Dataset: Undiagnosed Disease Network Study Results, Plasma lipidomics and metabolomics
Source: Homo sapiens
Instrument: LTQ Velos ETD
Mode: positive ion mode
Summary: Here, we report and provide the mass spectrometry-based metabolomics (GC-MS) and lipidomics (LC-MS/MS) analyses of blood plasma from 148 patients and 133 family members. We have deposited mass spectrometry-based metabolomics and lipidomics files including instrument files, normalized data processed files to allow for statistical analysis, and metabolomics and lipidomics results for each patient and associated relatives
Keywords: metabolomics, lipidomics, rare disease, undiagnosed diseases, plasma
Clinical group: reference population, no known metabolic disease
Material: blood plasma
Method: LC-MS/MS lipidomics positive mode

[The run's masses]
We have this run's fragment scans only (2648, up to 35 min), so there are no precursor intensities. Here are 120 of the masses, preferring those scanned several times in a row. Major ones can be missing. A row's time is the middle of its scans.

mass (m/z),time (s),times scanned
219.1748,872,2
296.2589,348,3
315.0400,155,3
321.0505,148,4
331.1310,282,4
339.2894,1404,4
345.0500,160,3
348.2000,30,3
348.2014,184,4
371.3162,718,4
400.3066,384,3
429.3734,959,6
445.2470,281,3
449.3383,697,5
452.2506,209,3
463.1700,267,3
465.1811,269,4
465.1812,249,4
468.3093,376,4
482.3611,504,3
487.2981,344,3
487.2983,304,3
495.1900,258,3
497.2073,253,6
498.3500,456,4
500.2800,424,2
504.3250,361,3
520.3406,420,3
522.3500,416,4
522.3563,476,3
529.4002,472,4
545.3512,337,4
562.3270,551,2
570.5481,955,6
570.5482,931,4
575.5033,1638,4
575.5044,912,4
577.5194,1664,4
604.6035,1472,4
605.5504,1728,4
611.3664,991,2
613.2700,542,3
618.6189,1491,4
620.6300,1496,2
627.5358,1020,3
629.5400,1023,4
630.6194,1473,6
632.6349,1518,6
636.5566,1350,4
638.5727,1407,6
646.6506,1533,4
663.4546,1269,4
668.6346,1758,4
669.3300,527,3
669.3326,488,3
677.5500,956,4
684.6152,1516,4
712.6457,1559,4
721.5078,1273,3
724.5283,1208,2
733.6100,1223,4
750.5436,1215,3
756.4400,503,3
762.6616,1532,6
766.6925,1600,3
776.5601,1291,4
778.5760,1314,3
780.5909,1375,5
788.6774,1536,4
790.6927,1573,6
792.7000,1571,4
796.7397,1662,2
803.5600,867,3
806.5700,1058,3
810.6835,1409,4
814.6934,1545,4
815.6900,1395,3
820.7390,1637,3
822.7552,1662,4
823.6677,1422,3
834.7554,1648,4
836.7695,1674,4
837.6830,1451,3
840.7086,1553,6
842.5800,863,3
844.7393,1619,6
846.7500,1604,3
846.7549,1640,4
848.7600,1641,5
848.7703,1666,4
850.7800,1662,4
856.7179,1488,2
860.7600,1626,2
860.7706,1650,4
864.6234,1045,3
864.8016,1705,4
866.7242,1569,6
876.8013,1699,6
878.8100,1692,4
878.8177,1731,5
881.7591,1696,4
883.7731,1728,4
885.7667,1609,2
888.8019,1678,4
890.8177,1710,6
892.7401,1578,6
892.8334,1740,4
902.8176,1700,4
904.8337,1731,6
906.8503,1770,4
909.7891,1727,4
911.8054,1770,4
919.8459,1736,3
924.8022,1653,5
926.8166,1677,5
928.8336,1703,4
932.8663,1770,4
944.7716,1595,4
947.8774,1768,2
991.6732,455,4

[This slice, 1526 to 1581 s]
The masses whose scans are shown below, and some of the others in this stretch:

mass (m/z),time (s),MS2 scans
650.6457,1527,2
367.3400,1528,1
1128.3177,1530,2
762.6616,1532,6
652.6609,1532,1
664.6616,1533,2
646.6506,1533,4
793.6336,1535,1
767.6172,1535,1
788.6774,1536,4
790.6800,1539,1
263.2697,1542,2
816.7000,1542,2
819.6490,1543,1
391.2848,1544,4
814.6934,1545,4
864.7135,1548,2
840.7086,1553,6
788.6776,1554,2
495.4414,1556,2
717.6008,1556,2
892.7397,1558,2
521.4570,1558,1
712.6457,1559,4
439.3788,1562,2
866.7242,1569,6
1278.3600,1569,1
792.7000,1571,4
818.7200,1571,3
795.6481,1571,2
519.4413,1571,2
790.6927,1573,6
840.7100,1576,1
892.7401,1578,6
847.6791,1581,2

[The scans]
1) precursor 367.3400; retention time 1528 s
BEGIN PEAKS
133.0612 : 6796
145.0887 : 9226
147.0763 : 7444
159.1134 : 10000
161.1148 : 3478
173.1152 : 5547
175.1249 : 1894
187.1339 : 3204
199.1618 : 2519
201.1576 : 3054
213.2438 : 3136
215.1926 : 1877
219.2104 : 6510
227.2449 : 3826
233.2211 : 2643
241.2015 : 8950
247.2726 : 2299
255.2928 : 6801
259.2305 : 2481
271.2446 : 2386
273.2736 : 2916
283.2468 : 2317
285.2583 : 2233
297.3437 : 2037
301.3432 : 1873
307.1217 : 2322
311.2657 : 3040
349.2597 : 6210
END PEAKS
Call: Low-mass fragments fit 159.1134 C7H15N2O2+, 147.0763 C5H11N2O3+. Formula: undetermined. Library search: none.

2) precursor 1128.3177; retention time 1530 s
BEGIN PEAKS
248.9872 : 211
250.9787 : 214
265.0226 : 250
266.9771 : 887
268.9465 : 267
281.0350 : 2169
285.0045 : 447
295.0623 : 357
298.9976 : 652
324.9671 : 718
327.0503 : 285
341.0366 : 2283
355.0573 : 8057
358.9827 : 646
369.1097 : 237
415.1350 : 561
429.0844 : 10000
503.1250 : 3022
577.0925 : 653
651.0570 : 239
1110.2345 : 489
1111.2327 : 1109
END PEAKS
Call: Likely siloxane background ion. A better scan would help confirm this. (p = 0.93)

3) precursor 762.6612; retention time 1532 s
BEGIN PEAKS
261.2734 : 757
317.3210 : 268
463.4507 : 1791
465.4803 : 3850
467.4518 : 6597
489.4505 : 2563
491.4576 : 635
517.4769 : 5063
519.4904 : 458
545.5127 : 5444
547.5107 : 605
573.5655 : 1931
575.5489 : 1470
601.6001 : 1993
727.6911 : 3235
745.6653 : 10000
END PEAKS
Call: Composition C47H88NO6+; not identified further. A better scan would help confirm this.

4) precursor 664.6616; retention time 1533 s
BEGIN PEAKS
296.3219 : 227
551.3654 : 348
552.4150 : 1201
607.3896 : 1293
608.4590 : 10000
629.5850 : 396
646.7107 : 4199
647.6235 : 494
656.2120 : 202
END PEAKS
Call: Tentative composition C43H86NO3+. A better scan would help confirm this. Much of the strong signal is not assigned to this ion.

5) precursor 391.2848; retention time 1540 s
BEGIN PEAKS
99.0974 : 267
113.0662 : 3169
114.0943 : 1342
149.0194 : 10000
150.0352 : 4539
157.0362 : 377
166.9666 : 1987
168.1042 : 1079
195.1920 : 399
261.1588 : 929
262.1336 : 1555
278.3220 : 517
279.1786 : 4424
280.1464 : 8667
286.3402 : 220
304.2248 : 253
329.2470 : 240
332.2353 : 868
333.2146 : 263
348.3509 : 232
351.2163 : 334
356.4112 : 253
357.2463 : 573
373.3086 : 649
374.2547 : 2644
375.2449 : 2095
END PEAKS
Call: Composition C24H39O4+; not identified further. A better scan would help confirm this. Much of the strong signal is not assigned to this ion.

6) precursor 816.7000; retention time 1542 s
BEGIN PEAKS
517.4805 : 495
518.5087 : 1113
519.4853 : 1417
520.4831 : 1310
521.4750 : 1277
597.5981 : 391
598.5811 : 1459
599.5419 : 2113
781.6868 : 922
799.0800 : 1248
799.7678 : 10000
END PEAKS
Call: Tentative composition C51H92NO6+. What was isolated is the M+2 isotope of that ion.

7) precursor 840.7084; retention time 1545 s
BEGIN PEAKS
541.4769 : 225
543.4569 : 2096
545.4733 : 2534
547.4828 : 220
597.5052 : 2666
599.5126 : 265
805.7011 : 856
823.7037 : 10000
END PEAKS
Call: Tentative composition C53H94NO6+. A better scan would help confirm this. (p = 0.69).
Peak assignments:
823.7037: C53H93NO5+•

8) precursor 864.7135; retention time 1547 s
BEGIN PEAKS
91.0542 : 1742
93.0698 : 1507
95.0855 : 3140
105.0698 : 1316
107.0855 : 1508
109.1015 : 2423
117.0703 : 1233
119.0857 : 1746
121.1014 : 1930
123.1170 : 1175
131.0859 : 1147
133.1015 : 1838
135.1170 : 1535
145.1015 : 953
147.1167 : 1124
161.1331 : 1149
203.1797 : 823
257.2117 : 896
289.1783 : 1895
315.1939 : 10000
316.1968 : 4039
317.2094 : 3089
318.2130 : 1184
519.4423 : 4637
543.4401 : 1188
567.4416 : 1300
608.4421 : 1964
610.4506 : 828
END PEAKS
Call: Low-mass fragments fit 161.1331 C12H17+, 147.1167 C11H15+, 145.1015 C11H13+, 135.1170 C10H15+, 133.1015 C10H13+, 131.0859 C10H11+, 123.1170 C9H15+, 121.1014 C9H13+, 119.0857 C9H11+, 117.0703 C9H9+, 109.1015 C8H13+, 107.0855 C8H11+, 105.0698 C8H9+, 95.0855 C7H11+, 93.0698 C7H9+, 91.0542 C7H7+. Formula: undetermined. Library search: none.

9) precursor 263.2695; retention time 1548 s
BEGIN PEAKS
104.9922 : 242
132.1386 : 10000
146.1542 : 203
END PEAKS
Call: Tentative composition C14H35N2O2+. (p = 0.74).
Peak assignments:
132.1386: C7H18NO+

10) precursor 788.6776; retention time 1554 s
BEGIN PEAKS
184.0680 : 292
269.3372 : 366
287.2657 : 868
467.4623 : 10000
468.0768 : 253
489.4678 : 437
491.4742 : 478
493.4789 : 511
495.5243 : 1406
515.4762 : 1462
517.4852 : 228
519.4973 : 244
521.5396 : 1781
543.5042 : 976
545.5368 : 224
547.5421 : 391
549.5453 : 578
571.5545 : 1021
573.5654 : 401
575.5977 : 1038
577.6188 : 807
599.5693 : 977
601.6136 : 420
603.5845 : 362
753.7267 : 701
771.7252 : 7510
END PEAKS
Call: Tentative composition C49H90NO6+. A better scan would help confirm this.

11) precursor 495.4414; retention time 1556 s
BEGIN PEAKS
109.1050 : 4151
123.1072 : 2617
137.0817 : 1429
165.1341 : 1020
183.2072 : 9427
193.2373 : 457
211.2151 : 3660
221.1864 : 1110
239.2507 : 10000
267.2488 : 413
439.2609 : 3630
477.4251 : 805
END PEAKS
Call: Composition C31H59O4+; not identified further. A better scan would help confirm this.

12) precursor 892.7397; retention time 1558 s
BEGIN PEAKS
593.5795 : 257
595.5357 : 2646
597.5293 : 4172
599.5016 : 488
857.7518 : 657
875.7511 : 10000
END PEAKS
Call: Tentative composition C57H98NO6+. Much of the strong signal is not assigned to this ion.

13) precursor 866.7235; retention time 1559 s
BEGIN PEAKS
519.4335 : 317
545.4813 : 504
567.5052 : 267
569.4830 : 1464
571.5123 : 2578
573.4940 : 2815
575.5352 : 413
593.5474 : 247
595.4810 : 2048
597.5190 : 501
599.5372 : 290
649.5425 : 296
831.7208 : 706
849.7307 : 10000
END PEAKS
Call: Composition C55H96NO6+; not identified further. Much of the strong signal is not assigned to this ion.

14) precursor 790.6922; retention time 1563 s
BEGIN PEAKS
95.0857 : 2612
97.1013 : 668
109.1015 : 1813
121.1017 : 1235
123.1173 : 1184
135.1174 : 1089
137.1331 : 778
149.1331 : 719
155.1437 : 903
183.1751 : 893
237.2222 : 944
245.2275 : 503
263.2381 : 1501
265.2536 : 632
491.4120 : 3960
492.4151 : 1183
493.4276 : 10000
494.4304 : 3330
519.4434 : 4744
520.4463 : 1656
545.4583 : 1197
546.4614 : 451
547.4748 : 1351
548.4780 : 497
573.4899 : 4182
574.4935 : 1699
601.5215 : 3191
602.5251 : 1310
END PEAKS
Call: [M+NH4]+ of TG 46:3, C49H88O6 (rule-based lipid annotation).
Peak assignments:
601.5215: C39H69O4+
573.4899: C37H65O4+
547.4748: C35H63O4+
545.4583: C35H61O4+
519.4434: C33H59O4+
493.4276: C31H57O4+
491.4120: C31H55O4+
265.2536: C18H33O+
263.2381: C18H31O+
245.2275: C18H29+
237.2222: C16H29O+
183.1751: C12H23O+
155.1437: C10H19O+
149.1331: C11H17+
137.1331: C10H17+
135.1174: C10H15+
123.1173: C9H15+
121.1017: C9H13+
109.1015: C8H13+
97.1013: C7H13+
95.0857: C7H11+

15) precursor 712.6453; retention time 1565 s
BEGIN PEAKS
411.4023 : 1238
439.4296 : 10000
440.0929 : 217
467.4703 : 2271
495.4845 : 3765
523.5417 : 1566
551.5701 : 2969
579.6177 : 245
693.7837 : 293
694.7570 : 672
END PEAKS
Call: Composition C43H86NO6+; not identified further. A better scan would help confirm this. Much of the strong signal is not assigned to this ion.

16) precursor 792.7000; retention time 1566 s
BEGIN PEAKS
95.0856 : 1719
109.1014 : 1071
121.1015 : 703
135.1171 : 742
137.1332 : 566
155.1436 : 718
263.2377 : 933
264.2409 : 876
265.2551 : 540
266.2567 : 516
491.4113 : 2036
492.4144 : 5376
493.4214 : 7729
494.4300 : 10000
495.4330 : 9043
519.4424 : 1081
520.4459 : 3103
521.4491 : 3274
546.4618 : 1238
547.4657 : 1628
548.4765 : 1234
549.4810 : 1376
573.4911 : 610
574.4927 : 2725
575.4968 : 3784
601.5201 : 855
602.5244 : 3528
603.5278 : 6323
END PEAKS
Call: Low-mass fragments fit 155.1436 C10H19O+, 137.1332 C10H17+, 135.1171 C10H15+, 121.1015 C9H13+, 109.1014 C8H13+, 95.0856 C7H11+. Formula: undetermined. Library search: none.

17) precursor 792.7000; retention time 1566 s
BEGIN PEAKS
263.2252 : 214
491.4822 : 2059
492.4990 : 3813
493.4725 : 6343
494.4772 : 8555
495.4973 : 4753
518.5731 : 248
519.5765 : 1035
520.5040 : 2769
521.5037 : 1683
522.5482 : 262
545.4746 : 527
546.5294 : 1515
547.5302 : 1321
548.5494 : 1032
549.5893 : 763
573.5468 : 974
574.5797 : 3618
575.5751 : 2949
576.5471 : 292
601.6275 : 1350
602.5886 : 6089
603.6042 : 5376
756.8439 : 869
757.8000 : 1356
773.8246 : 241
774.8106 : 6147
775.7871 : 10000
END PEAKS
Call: Tentative composition C49H92NO6+. What was isolated is the M+2 isotope of that ion.

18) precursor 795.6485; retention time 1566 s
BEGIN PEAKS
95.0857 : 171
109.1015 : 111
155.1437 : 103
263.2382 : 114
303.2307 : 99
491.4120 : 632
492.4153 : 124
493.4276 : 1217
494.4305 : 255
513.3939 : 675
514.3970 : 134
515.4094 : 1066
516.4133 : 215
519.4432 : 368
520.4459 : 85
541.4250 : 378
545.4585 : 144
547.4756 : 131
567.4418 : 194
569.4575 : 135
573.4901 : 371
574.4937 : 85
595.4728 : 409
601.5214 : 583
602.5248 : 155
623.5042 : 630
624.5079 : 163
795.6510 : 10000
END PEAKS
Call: Comes out with scan 14, and together they fit one molecule, C49H88O6, as [M+NH4]+ there and [M+Na]+ here. So this ion is probably C49H88NaO6+.
Peak assignments:
795.6510: C49H88NaO6+ precursor
623.5042: C39H68NaO4+
601.5214: C39H69O4+
595.4728: C37H64NaO4+
573.4901: C37H65O4+
567.4418: C35H60NaO4+
547.4756: C35H63O4+
545.4585: C35H61O4+
519.4432: C33H59O4+
493.4276: C31H57O4+
491.4120: C31H55O4+
303.2307: C18H32NaO2+
263.2382: C18H31O+
155.1437: C10H19O+
109.1015: C8H13+
95.0857: C7H11+

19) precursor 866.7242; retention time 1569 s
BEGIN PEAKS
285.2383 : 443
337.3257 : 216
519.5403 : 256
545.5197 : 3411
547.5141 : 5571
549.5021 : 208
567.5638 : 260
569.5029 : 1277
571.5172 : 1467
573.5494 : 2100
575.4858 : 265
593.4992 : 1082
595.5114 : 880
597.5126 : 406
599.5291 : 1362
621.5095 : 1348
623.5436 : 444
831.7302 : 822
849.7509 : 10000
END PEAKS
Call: Tentative composition C55H96NO6+. (p = 0.80). Class: Glycerolipids.
Peak assignments:
623.5436: C42H71O3+
621.5095: C38H69O6+
599.5291: C39H69NO3+•
595.5114: C40H67O3+
573.5494: C38H71NO2+•
547.5141: C39H65N+•
545.5197: C36H67NO2+•

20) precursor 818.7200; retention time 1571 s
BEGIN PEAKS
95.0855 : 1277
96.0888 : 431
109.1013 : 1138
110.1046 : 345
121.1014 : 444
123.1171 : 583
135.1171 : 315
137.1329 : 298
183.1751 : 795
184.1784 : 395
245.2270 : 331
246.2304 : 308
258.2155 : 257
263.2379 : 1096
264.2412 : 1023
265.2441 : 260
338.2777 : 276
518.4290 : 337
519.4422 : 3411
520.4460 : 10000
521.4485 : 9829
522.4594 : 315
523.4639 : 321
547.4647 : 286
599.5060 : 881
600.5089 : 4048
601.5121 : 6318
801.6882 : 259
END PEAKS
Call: Low-mass fragments fit 123.1171 C9H15+, 109.1013 C8H13+, 95.0855 C7H11+. Formula: undetermined. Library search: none.

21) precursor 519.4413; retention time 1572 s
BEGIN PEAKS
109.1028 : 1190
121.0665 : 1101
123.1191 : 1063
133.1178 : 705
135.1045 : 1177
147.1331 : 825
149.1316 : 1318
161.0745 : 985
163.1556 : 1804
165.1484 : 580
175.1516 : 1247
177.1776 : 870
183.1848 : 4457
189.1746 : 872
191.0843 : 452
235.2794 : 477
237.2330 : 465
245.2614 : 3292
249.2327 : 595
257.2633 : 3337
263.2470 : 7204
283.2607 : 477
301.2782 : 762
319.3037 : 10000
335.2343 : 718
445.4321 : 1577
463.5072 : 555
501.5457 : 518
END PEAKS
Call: Composition C33H59O4+; not identified further. A better scan would help confirm this.

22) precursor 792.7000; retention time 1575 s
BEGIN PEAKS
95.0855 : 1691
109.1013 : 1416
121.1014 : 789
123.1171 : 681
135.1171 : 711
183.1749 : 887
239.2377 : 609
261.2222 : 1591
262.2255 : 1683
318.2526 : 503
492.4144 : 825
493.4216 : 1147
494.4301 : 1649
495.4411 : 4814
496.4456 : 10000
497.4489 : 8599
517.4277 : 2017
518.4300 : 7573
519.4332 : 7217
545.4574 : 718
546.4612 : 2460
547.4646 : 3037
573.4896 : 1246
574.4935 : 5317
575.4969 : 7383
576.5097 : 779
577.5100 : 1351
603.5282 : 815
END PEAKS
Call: Tentative composition C49H92NO6+. What was isolated is the M+2 isotope of that ion.

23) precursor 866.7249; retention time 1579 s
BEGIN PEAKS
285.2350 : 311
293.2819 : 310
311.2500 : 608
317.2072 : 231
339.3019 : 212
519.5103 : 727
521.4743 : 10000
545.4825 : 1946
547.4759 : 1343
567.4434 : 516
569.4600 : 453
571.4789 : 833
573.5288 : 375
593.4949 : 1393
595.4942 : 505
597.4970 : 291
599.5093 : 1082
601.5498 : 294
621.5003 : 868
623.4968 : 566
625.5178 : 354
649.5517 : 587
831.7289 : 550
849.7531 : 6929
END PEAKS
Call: Tentative composition C55H96NO6+.
Peak assignments:
595.4942: C36H67O6+
593.4949: C40H65O3+
569.4600: C37H61O4+
567.4434: C37H59O4+
547.4759: C38H61NO+•
545.4825: C35H63NO3+•
521.4743: C37H61O+

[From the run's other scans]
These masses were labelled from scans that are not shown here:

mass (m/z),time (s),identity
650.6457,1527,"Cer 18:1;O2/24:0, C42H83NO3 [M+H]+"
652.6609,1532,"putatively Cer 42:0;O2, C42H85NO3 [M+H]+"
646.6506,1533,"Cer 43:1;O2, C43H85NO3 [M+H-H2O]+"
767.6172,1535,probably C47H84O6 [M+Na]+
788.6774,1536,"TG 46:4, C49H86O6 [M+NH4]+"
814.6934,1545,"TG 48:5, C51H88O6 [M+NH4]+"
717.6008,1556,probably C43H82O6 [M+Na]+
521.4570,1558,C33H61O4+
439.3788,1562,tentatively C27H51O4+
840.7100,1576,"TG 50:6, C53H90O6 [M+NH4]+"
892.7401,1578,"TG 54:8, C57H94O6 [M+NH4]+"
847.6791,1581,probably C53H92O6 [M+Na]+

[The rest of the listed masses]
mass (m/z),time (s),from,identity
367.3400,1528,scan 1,unknown
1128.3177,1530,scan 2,probably a siloxane background ion
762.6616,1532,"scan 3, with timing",probably [M+NH4]+ of the molecule that gives 767.6172 (C47H84O6)
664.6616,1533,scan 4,tentatively C43H86NO3+ (the spectrum may be mixed)
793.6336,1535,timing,probably [M+Na]+ of the molecule that gives 788.6774 (TG 46:4)
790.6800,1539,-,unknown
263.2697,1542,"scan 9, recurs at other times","tentatively C14H35N2O2+ (perhaps background, or a peak's tail)"
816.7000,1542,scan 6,perhaps an isotope peak of C51H92NO6+
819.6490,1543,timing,probably [M+Na]+ of the molecule that gives 814.6934 (TG 48:5)
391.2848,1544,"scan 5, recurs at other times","probably C24H39O4+ (the spectrum may be mixed) (perhaps background, or a peak's tail)"
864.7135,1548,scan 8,unknown
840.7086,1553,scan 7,tentatively C53H94NO6+
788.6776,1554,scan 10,tentatively C49H90NO6+
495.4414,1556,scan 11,probably C31H59O4+
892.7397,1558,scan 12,tentatively C57H98NO6+ (the spectrum may be mixed)
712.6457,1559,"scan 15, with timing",probably [M+NH4]+ of the molecule that gives 717.6008 (C43H82O6)
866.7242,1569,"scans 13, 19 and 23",probably C55H96NO6+ (the spectrum may be mixed)
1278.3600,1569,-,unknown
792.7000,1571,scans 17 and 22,perhaps an isotope peak of C49H92NO6+
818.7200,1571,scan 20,unknown
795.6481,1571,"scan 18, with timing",probably [M+Na]+ of the molecule that gives 790.6927 (TG 46:3)
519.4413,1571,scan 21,probably C33H59O4+
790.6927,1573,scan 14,"TG 46:3, C49H88O6 [M+NH4]+"

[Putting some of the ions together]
- At 1535 s, 2 masses probably come from one molecule, C47H84O6: 767.6172 [M+Na]+ and 762.6616 [M+NH4]+.
- At 1536 s, 2 masses probably come from one molecule, TG 46:4 (C49H86O6): 788.6774 [M+NH4]+ and 793.6336 [M+Na]+.
- At 1545 s, 2 masses probably come from one molecule, TG 48:5 (C51H88O6): 814.6934 [M+NH4]+ and 819.6490 [M+Na]+.
- At 1556 s, 2 masses probably come from one molecule, C43H82O6: 717.6008 [M+Na]+ and 712.6457 [M+NH4]+.
- At 1573 s, 2 masses probably come from one molecule, TG 46:3 (C49H88O6): 790.6927 [M+NH4]+ and 795.6481 [M+Na]+.